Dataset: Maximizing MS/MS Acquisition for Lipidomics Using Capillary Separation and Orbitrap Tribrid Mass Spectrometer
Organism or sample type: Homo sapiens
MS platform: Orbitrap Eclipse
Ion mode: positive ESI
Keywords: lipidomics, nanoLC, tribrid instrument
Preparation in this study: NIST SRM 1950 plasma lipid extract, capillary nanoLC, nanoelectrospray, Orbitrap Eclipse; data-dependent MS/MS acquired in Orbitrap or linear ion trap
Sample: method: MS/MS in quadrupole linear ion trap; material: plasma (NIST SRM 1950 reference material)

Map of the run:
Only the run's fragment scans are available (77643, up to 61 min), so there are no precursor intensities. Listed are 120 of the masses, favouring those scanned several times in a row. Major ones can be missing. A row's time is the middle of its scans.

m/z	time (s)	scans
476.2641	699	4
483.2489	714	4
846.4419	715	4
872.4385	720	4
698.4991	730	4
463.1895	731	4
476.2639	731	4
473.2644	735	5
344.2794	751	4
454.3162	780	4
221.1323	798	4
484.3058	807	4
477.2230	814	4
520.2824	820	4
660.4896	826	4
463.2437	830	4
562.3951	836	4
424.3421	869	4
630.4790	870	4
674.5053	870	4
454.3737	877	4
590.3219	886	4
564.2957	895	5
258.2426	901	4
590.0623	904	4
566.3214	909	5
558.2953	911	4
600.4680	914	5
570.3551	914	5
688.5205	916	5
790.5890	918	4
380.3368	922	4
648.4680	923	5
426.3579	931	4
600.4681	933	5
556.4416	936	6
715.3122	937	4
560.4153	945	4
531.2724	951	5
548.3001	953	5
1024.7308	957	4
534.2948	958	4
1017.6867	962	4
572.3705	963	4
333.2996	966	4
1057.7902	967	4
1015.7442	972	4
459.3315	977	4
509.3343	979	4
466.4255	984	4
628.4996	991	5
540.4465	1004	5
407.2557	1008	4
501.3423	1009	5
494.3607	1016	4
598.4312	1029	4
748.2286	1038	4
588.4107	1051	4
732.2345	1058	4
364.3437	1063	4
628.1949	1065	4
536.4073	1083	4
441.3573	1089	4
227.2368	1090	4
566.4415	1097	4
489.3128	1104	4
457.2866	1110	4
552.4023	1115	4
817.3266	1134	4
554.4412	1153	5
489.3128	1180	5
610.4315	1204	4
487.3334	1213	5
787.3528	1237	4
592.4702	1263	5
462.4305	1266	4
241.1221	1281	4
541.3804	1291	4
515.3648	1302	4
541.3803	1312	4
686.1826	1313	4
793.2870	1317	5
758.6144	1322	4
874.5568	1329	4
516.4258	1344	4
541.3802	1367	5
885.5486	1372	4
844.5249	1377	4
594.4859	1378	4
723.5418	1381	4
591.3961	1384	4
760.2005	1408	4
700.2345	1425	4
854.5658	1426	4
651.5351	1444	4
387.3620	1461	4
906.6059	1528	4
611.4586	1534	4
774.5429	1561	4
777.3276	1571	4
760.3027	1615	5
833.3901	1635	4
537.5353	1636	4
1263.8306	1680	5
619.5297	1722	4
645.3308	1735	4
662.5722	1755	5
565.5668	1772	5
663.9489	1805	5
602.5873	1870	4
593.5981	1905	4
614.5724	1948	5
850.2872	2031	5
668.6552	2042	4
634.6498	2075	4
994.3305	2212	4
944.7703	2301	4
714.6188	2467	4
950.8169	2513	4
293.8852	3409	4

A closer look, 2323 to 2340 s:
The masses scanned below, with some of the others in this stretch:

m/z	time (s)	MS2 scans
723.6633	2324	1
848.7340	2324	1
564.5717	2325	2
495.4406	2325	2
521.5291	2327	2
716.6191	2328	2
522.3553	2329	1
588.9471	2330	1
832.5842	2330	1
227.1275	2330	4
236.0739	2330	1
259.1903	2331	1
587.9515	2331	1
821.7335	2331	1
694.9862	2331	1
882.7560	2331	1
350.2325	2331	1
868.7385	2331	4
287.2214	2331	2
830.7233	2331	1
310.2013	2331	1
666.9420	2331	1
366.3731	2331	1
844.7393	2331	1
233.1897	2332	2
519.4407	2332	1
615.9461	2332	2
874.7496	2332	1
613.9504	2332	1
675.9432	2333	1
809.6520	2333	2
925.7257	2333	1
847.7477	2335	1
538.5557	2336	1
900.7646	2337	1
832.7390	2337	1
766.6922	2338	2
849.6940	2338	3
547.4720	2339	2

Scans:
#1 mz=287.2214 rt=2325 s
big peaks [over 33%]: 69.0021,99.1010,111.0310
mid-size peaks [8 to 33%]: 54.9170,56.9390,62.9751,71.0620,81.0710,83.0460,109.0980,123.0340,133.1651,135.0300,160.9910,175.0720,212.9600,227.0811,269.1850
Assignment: No formula scored well. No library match.

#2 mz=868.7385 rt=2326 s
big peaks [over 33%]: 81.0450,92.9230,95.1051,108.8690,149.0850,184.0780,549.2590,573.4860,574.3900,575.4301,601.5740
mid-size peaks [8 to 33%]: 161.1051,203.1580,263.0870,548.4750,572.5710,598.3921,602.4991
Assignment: Ion formula C55H98NO6+; adduct and structure open. Much of the strong signal is not assigned to this ion.

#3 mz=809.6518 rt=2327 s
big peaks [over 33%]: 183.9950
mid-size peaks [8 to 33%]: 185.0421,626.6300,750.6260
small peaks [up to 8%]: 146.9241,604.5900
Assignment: Tentatively the lipid SM 42:4;O2 (C47H89N2O6P, [M+H]+). A better scan would help confirm this.
Fragment ions:
  750.6260 = C46H87O5P+•

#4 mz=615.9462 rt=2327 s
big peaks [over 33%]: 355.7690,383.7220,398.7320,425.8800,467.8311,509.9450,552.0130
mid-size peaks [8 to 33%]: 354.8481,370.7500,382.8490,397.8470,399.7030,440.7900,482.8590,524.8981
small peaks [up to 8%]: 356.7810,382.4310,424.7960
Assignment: Reads as inorganic or metal-containing ion.

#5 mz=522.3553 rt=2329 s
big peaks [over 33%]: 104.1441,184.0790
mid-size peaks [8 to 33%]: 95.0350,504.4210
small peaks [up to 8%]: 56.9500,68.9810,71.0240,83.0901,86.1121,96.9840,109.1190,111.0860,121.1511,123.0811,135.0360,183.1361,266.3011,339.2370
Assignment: No formula scored well. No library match.

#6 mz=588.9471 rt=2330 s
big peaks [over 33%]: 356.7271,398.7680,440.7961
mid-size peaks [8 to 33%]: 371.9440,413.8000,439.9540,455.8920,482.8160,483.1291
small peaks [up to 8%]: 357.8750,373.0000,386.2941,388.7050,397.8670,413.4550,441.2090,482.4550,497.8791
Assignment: Reads as inorganic or metal-containing ion.

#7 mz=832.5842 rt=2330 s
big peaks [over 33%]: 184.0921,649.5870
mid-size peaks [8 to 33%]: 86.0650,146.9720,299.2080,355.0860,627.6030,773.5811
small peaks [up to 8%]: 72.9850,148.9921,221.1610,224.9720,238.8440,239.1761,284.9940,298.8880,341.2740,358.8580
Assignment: Likely formula C46H84NO8P ([M+Na]+, ion C46H84NNaO8P+). A better scan would help confirm this.
Fragment ions:
  146.9720 = C3H2NO4P+•
  627.6030 = C41H80NaO2+
  773.5811 = C45H83NaO6P+ loss of CHNO2

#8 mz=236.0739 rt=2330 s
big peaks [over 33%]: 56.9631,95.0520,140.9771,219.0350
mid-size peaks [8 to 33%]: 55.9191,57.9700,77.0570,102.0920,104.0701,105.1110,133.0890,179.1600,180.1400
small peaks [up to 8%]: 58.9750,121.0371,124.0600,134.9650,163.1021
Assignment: Ion formula probably C12H14NO2S+.

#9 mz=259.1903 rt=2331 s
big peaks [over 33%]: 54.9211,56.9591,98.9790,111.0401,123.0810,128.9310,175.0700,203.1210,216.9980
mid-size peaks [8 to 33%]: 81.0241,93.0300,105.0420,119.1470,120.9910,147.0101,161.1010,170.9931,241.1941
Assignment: Ion formula probably C14H27O4+. Much of the strong signal is not assigned to this ion.

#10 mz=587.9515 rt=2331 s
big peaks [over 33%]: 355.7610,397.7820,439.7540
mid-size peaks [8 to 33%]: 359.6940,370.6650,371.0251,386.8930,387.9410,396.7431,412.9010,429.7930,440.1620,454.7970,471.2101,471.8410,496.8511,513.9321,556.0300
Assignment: Reads as inorganic or metal-containing ion.

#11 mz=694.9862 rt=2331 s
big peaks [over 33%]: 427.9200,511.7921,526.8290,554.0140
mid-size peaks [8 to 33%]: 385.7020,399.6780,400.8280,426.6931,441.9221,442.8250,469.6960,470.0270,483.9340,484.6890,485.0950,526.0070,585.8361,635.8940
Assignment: Reads as inorganic or metal-containing ion.

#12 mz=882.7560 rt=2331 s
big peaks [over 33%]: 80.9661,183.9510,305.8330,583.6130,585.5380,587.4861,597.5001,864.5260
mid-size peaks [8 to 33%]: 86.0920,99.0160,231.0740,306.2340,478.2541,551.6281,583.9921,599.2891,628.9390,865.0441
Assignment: Ion formula probably C56H100NO6+. Much of the strong signal is not assigned to this ion.

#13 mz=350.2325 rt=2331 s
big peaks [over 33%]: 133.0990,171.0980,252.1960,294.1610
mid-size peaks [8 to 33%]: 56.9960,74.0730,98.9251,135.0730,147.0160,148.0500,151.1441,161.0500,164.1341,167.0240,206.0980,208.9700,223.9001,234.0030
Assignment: Ion formula probably C20H32NO4+. Much of the strong signal is not assigned to this ion.

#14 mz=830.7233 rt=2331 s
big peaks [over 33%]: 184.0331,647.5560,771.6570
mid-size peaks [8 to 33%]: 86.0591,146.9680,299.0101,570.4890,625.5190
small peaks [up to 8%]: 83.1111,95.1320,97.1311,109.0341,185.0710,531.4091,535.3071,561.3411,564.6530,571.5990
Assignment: Ion formula probably C52H96NO6+.

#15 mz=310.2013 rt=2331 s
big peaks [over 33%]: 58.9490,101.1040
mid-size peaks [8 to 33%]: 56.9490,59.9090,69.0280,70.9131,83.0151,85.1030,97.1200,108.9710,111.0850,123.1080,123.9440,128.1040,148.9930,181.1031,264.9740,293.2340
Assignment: Ion formula probably C17H28NO4+. Much of the strong signal is not assigned to this ion.

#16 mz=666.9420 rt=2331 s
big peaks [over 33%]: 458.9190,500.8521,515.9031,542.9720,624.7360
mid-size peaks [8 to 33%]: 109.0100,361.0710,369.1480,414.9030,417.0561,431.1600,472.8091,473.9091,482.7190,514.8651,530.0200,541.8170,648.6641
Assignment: Reads as inorganic or metal-containing ion.

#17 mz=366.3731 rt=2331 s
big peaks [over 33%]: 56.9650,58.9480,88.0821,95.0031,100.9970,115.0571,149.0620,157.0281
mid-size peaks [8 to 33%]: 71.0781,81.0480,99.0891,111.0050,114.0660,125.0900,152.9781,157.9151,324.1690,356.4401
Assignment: No formula scored well. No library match.

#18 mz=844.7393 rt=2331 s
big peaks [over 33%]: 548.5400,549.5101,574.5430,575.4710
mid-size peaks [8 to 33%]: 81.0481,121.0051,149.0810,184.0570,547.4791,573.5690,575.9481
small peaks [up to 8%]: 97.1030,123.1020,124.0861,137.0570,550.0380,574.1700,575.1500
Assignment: Ion formula probably C53H98NO6+.

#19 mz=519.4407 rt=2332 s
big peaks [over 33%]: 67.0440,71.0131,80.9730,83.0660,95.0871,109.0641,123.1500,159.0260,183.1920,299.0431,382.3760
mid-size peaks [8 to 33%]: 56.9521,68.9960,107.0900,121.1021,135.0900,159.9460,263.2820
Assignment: No formula scored well. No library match.

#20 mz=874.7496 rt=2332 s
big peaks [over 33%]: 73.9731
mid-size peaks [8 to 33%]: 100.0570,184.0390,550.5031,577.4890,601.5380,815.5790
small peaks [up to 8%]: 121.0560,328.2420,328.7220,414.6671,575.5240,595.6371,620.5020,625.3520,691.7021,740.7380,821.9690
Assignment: Ion formula probably C54H100NO7+. This ion alone may not settle the call.

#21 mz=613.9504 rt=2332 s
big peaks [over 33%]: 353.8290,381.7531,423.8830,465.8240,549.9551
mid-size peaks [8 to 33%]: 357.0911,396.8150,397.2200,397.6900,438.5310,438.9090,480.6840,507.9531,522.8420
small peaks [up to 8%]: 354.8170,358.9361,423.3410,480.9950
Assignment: Reads as inorganic or metal-containing ion.

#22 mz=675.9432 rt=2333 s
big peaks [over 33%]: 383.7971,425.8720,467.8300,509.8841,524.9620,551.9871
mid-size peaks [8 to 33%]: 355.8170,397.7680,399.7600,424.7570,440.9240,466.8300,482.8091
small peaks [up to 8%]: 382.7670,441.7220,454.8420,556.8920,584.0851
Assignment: Reads as inorganic or metal-containing ion.

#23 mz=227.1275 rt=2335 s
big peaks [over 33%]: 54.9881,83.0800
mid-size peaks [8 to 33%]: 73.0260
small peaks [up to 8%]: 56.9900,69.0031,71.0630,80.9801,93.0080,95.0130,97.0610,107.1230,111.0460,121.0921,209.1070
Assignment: Ion formula C12H19O4+; adduct and structure open. A better scan would help confirm this. Much of the strong signal is not assigned to this ion.

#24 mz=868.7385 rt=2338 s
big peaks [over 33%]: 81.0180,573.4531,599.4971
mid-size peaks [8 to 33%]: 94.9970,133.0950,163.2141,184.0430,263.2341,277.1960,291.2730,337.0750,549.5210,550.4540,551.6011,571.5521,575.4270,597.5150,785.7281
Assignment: Ion formula C55H98NO6+; adduct and structure open.

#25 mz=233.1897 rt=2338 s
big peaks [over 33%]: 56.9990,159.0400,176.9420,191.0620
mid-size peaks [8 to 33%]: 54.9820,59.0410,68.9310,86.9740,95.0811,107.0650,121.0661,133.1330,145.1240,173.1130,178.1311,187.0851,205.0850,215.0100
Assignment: No formula scored well. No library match.

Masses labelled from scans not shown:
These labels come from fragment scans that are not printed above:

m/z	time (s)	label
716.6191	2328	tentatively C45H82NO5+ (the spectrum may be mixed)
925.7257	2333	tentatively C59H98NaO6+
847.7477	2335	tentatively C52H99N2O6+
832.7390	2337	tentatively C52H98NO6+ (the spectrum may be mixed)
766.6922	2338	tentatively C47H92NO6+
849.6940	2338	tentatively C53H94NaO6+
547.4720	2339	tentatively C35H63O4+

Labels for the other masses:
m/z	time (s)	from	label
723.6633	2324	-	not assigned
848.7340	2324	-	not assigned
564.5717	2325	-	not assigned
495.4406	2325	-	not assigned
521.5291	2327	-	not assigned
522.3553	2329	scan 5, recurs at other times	not assigned (perhaps background, or a peak's tail)
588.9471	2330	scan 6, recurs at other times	probably an inorganic or metal-containing ion (perhaps background, or a peak's tail)
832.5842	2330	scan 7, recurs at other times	probably C46H84NO8P [M+Na]+ (perhaps background, or a peak's tail)
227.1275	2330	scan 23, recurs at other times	probably C12H19O4+ (the spectrum may be mixed) (perhaps background, or a peak's tail)
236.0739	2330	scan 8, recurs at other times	tentatively C12H14NO2S+ (perhaps background, or a peak's tail)
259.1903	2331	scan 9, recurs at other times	tentatively C14H27O4+ (the spectrum may be mixed) (perhaps background, or a peak's tail)
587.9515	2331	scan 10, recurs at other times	probably an inorganic or metal-containing ion (perhaps background, or a peak's tail)
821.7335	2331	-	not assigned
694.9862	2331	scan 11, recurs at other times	probably an inorganic or metal-containing ion (perhaps background, or a peak's tail)
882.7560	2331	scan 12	tentatively C56H100NO6+ (the spectrum may be mixed)
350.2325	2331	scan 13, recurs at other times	tentatively C20H32NO4+ (the spectrum may be mixed) (perhaps background, or a peak's tail)
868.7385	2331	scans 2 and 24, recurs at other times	probably C55H98NO6+ (the spectrum may be mixed) (perhaps background, or a peak's tail)
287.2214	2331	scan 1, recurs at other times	not assigned (perhaps background, or a peak's tail)
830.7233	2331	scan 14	tentatively C52H96NO6+
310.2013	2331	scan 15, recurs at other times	tentatively C17H28NO4+ (the spectrum may be mixed) (perhaps background, or a peak's tail)
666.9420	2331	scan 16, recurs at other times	probably an inorganic or metal-containing ion (perhaps background, or a peak's tail)
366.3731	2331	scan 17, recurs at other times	not assigned (perhaps background, or a peak's tail)
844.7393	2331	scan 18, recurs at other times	tentatively C53H98NO6+ (perhaps background, or a peak's tail)
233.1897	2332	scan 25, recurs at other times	not assigned (perhaps background, or a peak's tail)
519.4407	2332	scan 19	not assigned
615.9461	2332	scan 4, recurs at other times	probably an inorganic or metal-containing ion (perhaps background, or a peak's tail)
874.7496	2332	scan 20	tentatively C54H100NO7+
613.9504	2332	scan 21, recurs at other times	probably an inorganic or metal-containing ion (perhaps background, or a peak's tail)
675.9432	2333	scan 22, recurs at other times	probably an inorganic or metal-containing ion (perhaps background, or a peak's tail)
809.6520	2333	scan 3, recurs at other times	tentatively SM 42:4;O2, C47H89N2O6P [M+H]+ (perhaps background, or a peak's tail)
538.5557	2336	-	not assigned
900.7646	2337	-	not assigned